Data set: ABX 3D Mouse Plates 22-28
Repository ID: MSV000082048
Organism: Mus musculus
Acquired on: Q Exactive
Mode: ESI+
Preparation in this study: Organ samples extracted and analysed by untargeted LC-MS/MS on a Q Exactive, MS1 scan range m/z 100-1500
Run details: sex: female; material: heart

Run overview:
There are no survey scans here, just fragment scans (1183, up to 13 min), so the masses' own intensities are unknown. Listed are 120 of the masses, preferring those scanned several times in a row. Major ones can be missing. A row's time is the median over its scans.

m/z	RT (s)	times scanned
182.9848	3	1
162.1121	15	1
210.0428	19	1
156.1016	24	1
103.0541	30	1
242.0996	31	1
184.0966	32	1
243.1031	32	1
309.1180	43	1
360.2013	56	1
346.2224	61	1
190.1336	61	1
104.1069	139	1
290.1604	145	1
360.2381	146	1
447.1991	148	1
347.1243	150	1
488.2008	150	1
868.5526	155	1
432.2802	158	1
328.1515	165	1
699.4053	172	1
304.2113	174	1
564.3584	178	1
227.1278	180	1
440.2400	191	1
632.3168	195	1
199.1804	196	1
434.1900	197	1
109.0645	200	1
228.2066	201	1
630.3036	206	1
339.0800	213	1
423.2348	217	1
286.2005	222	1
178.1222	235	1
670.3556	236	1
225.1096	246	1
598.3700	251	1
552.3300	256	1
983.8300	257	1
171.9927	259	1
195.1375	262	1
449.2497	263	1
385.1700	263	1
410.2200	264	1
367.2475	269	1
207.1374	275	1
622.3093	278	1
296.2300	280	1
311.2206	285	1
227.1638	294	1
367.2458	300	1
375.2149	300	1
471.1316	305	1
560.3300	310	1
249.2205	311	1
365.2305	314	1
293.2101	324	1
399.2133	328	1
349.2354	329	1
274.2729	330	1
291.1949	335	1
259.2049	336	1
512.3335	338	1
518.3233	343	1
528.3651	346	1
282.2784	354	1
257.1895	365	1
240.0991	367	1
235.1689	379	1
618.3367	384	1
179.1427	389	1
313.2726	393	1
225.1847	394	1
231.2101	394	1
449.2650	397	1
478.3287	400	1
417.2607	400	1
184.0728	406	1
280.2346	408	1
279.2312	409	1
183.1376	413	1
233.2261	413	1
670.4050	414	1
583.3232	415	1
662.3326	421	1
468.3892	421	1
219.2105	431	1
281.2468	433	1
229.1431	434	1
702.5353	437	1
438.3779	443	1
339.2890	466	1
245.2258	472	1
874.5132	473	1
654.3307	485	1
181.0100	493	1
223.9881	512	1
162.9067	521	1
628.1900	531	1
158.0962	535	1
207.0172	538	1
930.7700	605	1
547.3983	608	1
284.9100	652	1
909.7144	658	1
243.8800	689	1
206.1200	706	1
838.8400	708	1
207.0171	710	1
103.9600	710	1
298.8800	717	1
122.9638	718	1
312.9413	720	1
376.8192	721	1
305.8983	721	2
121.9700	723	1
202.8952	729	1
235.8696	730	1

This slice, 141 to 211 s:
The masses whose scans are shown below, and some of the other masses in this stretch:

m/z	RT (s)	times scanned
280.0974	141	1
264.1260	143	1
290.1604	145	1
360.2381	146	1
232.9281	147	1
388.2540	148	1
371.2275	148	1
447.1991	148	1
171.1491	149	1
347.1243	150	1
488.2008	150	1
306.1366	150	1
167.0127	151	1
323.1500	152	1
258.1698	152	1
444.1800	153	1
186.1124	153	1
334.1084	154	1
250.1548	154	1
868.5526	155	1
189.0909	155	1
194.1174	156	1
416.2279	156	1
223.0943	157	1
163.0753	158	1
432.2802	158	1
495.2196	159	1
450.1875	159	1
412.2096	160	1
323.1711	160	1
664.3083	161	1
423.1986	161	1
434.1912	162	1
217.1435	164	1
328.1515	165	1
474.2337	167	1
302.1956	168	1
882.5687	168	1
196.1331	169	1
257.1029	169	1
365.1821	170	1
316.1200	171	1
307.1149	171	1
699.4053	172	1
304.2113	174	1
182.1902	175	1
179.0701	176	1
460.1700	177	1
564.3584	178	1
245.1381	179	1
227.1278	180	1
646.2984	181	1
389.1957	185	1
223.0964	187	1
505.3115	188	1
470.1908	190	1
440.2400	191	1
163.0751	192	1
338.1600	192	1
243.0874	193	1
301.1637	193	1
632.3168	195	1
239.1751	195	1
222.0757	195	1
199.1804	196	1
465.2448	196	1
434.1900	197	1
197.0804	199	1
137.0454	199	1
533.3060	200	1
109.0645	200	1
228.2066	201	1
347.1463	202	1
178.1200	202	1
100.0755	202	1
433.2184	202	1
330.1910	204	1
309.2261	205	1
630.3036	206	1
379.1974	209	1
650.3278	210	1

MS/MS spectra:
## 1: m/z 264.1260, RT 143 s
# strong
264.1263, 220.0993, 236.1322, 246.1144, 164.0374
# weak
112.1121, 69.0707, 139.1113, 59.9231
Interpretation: Losses from the precursor: CO to 236.1322. By mass alone: 139.1113 C9H15O+, 112.1121 C7H14N+. No formula scored well. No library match.

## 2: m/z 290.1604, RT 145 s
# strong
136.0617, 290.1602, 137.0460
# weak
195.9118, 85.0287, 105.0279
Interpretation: Tentative composition C14H20N5O2+.
Peak assignments: 85.0287: C4H5O2+; 136.0617: C5H6N5+; 137.0460: C5H5N4O+; 290.1602: precursor

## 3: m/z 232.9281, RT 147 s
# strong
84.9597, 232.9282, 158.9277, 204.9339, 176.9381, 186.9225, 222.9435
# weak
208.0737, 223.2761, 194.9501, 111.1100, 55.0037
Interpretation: Reads as inorganic or metal-containing ion.

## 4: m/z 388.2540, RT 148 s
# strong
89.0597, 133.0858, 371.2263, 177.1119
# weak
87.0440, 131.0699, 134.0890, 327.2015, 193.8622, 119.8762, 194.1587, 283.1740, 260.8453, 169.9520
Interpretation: [M+NH4]+ of C16H34O9: Octaethylene glycol, OCCOCCOCCOCCOCCOCCOCCOCCO. Likely class: Organooxygen compounds.
Peak assignments: 89.0597: C4H9O2+ (*CCOCCO); 133.0858: C6H13O3+ (*CCOCCOCCO); 177.1119: C8H17O4+ (*CCOCCOCCOCCO); 371.2263: C16H35O9+
Ranked candidates for C16H34O9 [M+NH4]+: 0.90 Octaethylene glycol, OCCOCCOCCOCCOCCOCCOCCOCCO; 0.10 none of these

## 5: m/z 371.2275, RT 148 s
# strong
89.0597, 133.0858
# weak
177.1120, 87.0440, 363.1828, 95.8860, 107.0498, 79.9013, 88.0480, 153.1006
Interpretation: Comes out with scan 4, and the two masses fit one molecule, C16H34O9, as [M+NH4]+ there and [M+H]+ here. [M+H]+ of C16H34O9; best candidate, uncertain: Octaethylene glycol, OCCOCCOCCOCCOCCOCCOCCOCCO. Likely class: Organooxygen compounds.
Peak assignments: 89.0597: C4H9O2+; 133.0858: C6H13O3+; 177.1120: C8H17O4+
Ranked candidates for C16H34O9 [M+H]+: 0.53 Octaethylene glycol, OCCOCCOCCOCCOCCOCCOCCOCCO; 0.47 none of these

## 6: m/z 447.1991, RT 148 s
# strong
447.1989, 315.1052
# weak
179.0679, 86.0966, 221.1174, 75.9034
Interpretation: Tentative composition C23H28N4NaO4+.
Peak assignments: 86.0966: C5H12N+; 179.0679: C8H12NaO3+; 221.1174: C13H17O3+; 315.1052: C13H16N4NaO4+; 447.1989: precursor

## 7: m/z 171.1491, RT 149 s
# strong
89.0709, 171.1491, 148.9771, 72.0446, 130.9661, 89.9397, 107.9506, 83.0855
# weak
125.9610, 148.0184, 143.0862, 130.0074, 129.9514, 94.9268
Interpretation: [M+H]+ of C9H18N2O; best candidate, uncertain: 3-Cyclohexyl-1,1-dimethylurea, CN(C)C(=O)NC1CCCCC1.
Peak assignments: 72.0446: C3H6NO+; 83.0855: C6H11+; 89.0709: C3H9N2O+; 171.1491: precursor
Ranked candidates for C9H18N2O [M+H]+: 0.60 3-Cyclohexyl-1,1-dimethylurea, CN(C)C(=O)NC1CCCCC1; 0.40 none of these

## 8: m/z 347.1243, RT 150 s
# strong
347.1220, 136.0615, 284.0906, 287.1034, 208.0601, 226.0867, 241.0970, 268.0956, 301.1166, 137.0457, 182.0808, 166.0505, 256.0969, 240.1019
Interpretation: Tentative composition C17H19N2O6+.
Peak assignments: 166.0505: C8H8NO3+; 182.0808: C9H12NO3+; 208.0601: C10H10NO4+; 226.0867: C14H12NO2+; 240.1019: C15H14NO2+; 241.0970: C14H13N2O2+; 256.0969: C15H14NO3+; 268.0956: C16H14NO3+; 284.0906: C16H14NO4+; 287.1034: C15H15N2O4+; 347.1220: precursor

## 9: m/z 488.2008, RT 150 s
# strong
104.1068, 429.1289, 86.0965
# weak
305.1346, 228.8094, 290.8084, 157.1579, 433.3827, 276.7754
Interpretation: Losses from the precursor: C3H9N to 429.1289. By mass alone: 104.1068 C5H14NO+, 86.0965 C5H12N+. Commonly read as 104.1068 (choline), 86.0965 (leucine or isoleucine immonium), though other structures fit. Candidate ion formulas, none certain: C26H35NO4PS+, score 0.09. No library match.

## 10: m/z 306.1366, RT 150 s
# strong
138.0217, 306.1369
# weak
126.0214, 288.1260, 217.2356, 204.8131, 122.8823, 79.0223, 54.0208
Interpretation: Candidate ion formulas, none certain: C13H24NO5S+, score 0.35. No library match.

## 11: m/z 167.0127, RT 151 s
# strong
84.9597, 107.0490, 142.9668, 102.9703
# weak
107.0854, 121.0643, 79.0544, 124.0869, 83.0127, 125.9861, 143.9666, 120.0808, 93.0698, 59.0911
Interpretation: Probably not a sample metabolite as such: calcium adduct ion, CaC5H7N2O2+.

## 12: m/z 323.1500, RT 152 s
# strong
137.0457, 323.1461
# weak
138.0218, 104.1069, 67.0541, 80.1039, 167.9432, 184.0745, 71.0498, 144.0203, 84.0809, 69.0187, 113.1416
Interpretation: Candidate ion formulas, none certain: C18H19N4O2+, score 0.83. The first would be C18H18N4O2 as [M+H]+. If C18H19N4O2+: assigned ions: 137.0457 C5H5N4O+, 84.0809 C5H10N+, 71.0498 C4H7O+, 67.0541 C5H7+. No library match.

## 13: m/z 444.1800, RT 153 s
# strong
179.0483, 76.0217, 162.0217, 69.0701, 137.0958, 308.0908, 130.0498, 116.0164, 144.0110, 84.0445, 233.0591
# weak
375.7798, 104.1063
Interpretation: Ion C19H30N3O7S+, likely [M+H]+ of C19H29N3O7S; structure open.
Peak assignments: 69.0701: C5H9+; 76.0217: C2H6NS+; 84.0445: C4H6NO+; 104.1063: C5H14NO+; 116.0164: C4H6NOS+; 130.0498: C5H8NO3+; 137.0958: C9H13O+; 144.0110: C5H6NO2S+; 162.0217: C5H8NO3S+; 308.0908: C10H18N3O6S+
Ranked candidates for C19H29N3O7S [M+H]+: 0.20 CCCCC=CC=CC(=O)NC(CCC(=O)NC(CS)C(=O)NCC(=O)O)C(=O)O (in silico); 0.80 none of these

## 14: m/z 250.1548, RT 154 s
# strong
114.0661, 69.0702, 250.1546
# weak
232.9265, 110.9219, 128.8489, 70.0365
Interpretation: Candidate ion formulas, none certain: C13H20N3O2+, score 0.51. The first would be C13H19N3O2 as [M+H]+. If C13H20N3O2+: fragments: 114.0661 C4H8N3O+, 69.0702 C5H9+. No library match.

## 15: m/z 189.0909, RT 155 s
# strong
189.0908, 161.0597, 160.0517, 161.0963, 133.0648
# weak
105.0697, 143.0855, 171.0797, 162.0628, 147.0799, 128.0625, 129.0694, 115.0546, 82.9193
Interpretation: Composition C12H13O2+; not identified further.
Peak assignments: 105.0697: C8H9+; 133.0648: C9H9O+; 143.0855: C11H11+; 160.0517: C10H8O2+•; 161.0597: C10H9O2+; 161.0963: C11H13O+; 171.0797: C12H11O+; 189.0908: precursor

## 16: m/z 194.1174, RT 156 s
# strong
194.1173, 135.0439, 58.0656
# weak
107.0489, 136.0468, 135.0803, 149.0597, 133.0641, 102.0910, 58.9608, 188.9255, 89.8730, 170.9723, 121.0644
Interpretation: [M]+ of C11H16NO2; best candidate, uncertain: (4-carboxyphenyl)methyl-trimethylazanium, C[N+](C)(C)Cc1ccc(C(=O)O)cc1.
Peak assignments: 58.0656: C3H8N+; 107.0489: C7H7O+; 135.0439: C8H7O2+; 194.1173: precursor
Ranked candidates for C11H16NO2 [M]+: 0.58 (4-carboxyphenyl)methyl-trimethylazanium, C[N+](C)(C)Cc1ccc(C(=O)O)cc1; 0.06 (3-carboxyphenyl)methyl-trimethylazanium, C[N+](C)(C)Cc1cccc(C(=O)O)c1; 0.36 none of these

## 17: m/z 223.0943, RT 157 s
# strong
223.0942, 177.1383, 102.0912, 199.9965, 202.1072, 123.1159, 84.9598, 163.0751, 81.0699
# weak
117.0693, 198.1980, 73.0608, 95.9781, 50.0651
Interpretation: By mass alone: 117.0693 C9H9+, 102.0912 C5H12NO+, 81.0699 C6H9+. No formula scored well. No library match.

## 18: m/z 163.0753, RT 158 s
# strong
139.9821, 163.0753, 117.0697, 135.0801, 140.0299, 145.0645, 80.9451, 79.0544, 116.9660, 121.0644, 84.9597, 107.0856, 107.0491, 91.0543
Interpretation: Composition C10H11O2+; not identified further. May be an in-source fragment.
Peak assignments: 79.0544: C6H7+; 91.0543: C7H7+; 107.0491: C7H7O+; 107.0856: C8H11+; 117.0697: C9H9+; 121.0644: C8H9O+; 135.0801: C9H11O+; 145.0645: C10H9O+; 163.0753: precursor

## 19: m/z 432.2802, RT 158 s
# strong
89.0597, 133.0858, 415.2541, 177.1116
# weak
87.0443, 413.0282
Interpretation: [M+NH4]+ of C18H38O10, probably Nonaethylene glycol, OCCOCCOCCOCCOCCOCCOCCOCCOCCO. Likely class: Organooxygen compounds.
Peak assignments: 87.0443: C4H7O2+; 89.0597: C4H9O2+ (*CCOCCO); 133.0858: C6H13O3+ (*CCOCCOCCO); 177.1116: C8H17O4+ (*CCOCCOCCOCCO); 415.2541: C18H39O10+
Ranked candidates for C18H38O10 [M+NH4]+: 0.88 Nonaethylene glycol, OCCOCCOCCOCCOCCOCCOCCOCCOCCO; 0.12 none of these

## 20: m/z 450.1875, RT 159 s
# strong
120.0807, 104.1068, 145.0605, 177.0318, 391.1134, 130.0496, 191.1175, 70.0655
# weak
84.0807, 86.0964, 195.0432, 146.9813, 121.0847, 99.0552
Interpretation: A weak lead: LPC 9:1;O2, C17H34NO9P, [M+Na]+. This ion alone may not settle the call.
Peak assignments: 70.0655: C4H8N+; 84.0807: C5H10N+; 86.0964: C5H12N+; 104.1068: C5H14NO+; 120.0807: C8H10N+; 130.0496: C5H8NO3+; 146.9813: C2H5NaO4P+; 195.0432: C13H7O2+; 391.1134: C14H25NaO9P+

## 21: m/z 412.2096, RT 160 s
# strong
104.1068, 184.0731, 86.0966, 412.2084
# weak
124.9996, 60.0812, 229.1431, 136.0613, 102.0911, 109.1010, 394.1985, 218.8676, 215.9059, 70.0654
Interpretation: A weak lead: LPC 9:1;O, C17H34NO8P, [M+H]+.
Peak assignments: 60.0812: C3H10N+; 86.0966: C5H12N+; 104.1068: C5H14NO+; 124.9996: C2H6O4P+; 184.0731: C5H15NO4P+; 412.2084: precursor

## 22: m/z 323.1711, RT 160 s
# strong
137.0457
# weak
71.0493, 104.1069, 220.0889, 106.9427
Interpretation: Ion C15H23N4O4+, likely [M+H]+ of C15H22N4O4; structure open.
Peak assignments: 71.0493: C4H7O+; 104.1069: C5H14NO+; 137.0457: C5H5N4O+
Ranked candidates for C15H22N4O4 [M+H]+: 0.22 CCCCCOCC1CC(O)C(n2cnc3c(=O)[nH]cnc32)O1; 0.07 CCCCCOC1CC(CO)OC1n1cnc2c(=O)[nH]cnc21; 0.05 CCCCCOCC1CC(O)C(n2ncc3c(=O)[nH]cnc32)O1; 0.66 none of these

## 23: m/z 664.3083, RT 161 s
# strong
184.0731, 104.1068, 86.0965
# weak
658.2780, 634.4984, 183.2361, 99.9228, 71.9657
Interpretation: By mass alone: 104.1068 C5H14NO+, 86.0965 C5H12N+. Commonly read as 104.1068 (choline), though other structures fit. Candidate ion formulas, none certain: C35H47NNaO10+, score 0.14. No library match.

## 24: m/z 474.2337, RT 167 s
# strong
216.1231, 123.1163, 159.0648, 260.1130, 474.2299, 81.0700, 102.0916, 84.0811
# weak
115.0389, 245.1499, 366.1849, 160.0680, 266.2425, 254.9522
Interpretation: Tentative composition C22H36NO10+.
Peak assignments: 81.0700: C6H9+; 84.0811: C5H10N+; 102.0916: C5H12NO+; 115.0389: C5H7O3+; 123.1163: C9H15+; 159.0648: C7H11O4+; 216.1231: C10H18NO4+; 260.1130: C11H18NO6+; 474.2299: precursor

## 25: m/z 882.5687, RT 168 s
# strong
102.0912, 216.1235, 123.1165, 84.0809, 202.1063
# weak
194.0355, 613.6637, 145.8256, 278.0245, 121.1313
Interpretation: By mass alone: 123.1165 C9H15+, 102.0912 C5H12NO+, 84.0809 C5H10N+. Commonly read as 84.0809 (lysine or pipecolate immonium), though other structures fit. No formula scored well. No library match.

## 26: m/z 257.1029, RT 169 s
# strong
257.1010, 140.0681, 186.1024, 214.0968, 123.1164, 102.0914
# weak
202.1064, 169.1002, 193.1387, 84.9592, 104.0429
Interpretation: Losses from the precursor: HNCO to 214.0968. By mass alone: 123.1164 C9H15+, 102.0914 C5H12NO+. No formula scored well. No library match.

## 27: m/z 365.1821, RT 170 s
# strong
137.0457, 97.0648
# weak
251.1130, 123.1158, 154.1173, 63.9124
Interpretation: By mass alone: 137.0457 C5H5N4O+, 97.0648 C6H9O+. No formula scored well. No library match.

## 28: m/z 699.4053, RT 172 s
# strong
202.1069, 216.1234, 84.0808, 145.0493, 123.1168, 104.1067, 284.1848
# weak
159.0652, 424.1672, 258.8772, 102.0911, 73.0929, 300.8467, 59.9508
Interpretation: By mass alone: 159.0652 C7H11O4+, 123.1168 C9H15+, 104.1067 C5H14NO+, 102.0911 C5H12NO+, 84.0808 C5H10N+. Commonly read as 84.0808 (lysine or pipecolate immonium), though other structures fit. Candidate ion formulas, none certain: C35H59N2O12+, score 0.17. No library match.

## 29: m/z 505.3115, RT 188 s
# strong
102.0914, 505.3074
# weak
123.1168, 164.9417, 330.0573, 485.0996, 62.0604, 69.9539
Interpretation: By mass alone: 123.1168 C9H15+, 102.0914 C5H12NO+. Candidate ion formulas, none certain: C24H45N2O9+, score 0.17. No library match.

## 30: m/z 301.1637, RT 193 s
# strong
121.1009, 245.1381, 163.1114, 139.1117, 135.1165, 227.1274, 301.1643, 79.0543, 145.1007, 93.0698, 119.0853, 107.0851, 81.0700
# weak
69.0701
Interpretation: Composition C15H25O6+; not identified further.
Peak assignments: 69.0701: C5H9+; 79.0543: C6H7+; 81.0700: C6H9+; 93.0698: C7H9+; 107.0851: C8H11+; 119.0853: C9H11+; 121.1009: C9H13+; 135.1165: C10H15+; 139.1117: C9H15O+; 145.1007: C11H13+; 163.1114: C11H15O+; 227.1274: C12H19O4+; 245.1381: C12H21O5+; 301.1643: precursor

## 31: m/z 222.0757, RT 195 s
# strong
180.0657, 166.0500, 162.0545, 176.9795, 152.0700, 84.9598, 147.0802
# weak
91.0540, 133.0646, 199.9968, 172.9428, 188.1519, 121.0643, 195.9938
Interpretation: Tentative composition C11H12NO4+.
Peak assignments: 91.0540: C7H7+; 121.0643: C8H9O+; 133.0646: C9H9O+; 147.0802: C10H11O+; 152.0700: C8H10NO2+; 162.0545: C9H8NO2+; 166.0500: C8H8NO3+; 180.0657: C9H10NO3+

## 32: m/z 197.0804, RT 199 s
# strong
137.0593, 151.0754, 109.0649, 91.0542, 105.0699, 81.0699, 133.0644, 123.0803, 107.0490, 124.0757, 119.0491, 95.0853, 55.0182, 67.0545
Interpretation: Ion C10H13O4+, likely [M+H]+ of C10H12O4; structure open.
Peak assignments: 55.0182: C3H3O+; 67.0545: C5H7+; 81.0699: C6H9+; 91.0542: C7H7+; 95.0853: C7H11+; 105.0699: C8H9+; 107.0490: C7H7O+; 109.0649: C7H9O+; 119.0491: C8H7O+; 123.0803: C8H11O+; 133.0644: C9H9O+; 137.0593: C8H9O2+; 151.0754: C9H11O2+

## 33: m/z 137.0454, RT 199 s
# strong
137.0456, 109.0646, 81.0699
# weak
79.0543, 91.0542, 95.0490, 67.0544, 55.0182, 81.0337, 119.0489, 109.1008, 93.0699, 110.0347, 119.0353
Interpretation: Composition C5H5N4O+; not identified further.

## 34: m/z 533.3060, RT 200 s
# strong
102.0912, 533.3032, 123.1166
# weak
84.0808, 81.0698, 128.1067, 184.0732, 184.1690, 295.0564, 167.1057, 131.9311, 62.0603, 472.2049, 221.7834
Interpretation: By mass alone: 123.1166 C9H15+, 102.0912 C5H12NO+, 84.0808 C5H10N+, 81.0698 C6H9+. Candidate ion formulas, none certain: C25H45N2O10+, score 0.43. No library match.

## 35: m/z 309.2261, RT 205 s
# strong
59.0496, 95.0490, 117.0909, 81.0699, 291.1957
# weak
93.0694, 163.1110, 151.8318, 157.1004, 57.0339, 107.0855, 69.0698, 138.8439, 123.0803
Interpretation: Ion C15H33O6+, likely [M+H]+ of C15H32O6; structure open. Likely class: Organooxygen compounds.
Peak assignments: 57.0339: C3H5O+; 59.0496: C3H7O+; 69.0698: C5H9+; 81.0699: C6H9+; 93.0694: C7H9+; 95.0490: C6H7O+; 107.0855: C8H11+; 117.0909: C6H13O2+; 123.0803: C8H11O+; 157.1004: C12H13+; 163.1110: C11H15O+
Ranked candidates for C15H32O6 [M+H]+: 0.28 PPG (5), CC(O)COC(C)COC(C)COC(C)COC(C)CO; 0.08 CC(O)COCC(C)OC(C)COCC(C)OC(C)CO; 0.04 CC(O)COC(C)COCC(C)OCC(C)OCC(C)O; 0.03 OCCCOCCCOCCCOCCCOCCCO; 0.57 none of these

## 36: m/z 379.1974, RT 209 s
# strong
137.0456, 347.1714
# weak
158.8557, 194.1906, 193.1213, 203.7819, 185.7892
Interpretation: Losses from the precursor: CH4O to 347.1714. By mass alone: 137.0456 C5H5N4O+. No formula scored well. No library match.

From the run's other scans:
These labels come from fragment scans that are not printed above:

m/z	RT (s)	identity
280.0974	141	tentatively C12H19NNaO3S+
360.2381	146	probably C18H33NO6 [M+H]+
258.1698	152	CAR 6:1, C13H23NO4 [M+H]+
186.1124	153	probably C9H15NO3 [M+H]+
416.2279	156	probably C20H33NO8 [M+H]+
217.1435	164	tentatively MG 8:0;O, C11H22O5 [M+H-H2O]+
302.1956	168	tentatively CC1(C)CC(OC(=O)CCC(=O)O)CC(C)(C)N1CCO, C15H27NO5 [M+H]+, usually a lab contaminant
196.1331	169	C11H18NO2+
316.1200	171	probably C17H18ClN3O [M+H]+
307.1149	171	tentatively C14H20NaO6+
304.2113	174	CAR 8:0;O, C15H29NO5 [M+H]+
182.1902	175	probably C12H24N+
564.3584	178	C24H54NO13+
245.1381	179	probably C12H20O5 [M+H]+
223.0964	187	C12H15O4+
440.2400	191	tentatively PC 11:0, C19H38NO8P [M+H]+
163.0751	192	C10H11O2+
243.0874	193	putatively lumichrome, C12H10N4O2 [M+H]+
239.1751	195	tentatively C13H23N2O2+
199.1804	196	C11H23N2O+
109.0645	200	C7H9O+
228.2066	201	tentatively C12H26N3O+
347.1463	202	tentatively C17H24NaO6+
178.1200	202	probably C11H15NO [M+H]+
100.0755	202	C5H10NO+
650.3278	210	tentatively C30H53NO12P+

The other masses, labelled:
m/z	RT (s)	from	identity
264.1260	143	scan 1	unknown
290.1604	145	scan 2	tentatively C14H20N5O2+
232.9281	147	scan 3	probably an inorganic or metal-containing ion
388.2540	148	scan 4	Octaethylene glycol, C16H34O9 [M+NH4]+, usually a lab contaminant
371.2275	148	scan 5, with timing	probably [M+H]+ of the molecule that gives 388.2540 (Octaethylene glycol), usually a lab contaminant
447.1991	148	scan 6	tentatively C23H28N4NaO4+
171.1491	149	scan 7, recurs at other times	tentatively 3-Cyclohexyl-1,1-dimethylurea, C9H18N2O [M+H]+ (perhaps background, or a peak's tail)
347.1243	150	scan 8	tentatively C17H19N2O6+
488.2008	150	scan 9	unknown
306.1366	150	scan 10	unknown
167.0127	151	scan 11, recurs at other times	probably a calcium adduct ion (perhaps background, or a peak's tail)
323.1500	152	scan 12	unknown
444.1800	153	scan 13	probably C19H29N3O7S [M+H]+
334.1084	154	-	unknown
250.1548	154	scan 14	unknown
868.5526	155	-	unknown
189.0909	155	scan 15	C12H13O2+
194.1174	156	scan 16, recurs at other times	tentatively (4-carboxyphenyl)methyl-trimethylazanium, C11H16NO2 [M]+, usually a lab contaminant (perhaps background, or a peak's tail)
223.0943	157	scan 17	unknown
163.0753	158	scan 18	C10H11O2+
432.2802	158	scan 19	likely Nonaethylene glycol, C18H38O10 [M+NH4]+, usually a lab contaminant
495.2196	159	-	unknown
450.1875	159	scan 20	tentatively LPC 9:1;O2, C17H34NO9P [M+Na]+
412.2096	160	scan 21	tentatively LPC 9:1;O, C17H34NO8P [M+H]+
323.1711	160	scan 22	probably C15H22N4O4 [M+H]+
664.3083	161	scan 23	unknown
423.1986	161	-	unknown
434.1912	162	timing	probably [M+Na]+ of the molecule that gives 412.2096 (tentatively LPC 9:1;O)
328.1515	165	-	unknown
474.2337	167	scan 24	tentatively C22H36NO10+
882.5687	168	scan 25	unknown
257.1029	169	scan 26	unknown
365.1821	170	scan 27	unknown
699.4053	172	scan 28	unknown
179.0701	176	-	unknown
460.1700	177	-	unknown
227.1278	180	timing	probably [M+H-H2O]+ of the molecule that gives 245.1381 (C12H20O5)
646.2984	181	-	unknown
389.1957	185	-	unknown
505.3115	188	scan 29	unknown
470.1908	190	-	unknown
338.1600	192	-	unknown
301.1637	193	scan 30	C15H25O6+
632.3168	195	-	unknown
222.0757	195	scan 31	tentatively C11H12NO4+
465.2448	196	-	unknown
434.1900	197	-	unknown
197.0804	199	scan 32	probably C10H12O4 [M+H]+
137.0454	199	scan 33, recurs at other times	probably C5H5N4O+ (perhaps background, or a peak's tail)
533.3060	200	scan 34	unknown
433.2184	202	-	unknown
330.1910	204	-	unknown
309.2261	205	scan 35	probably C15H32O6 [M+H]+
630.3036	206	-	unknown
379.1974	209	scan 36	unknown

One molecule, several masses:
- At 148 s, 2 masses probably come from one molecule, Octaethylene glycol (C16H34O9), usually a lab contaminant: 388.2540 [M+NH4]+ and 371.2275 [M+H]+.
- At 160 s, 2 masses probably come from one molecule, tentatively LPC 9:1;O (C17H34NO8P): 412.2096 [M+H]+ and 434.1912 [M+Na]+.
- At 179 s, 2 masses probably come from one molecule, C12H20O5: 245.1381 [M+H]+ and 227.1278 [M+H-H2O]+.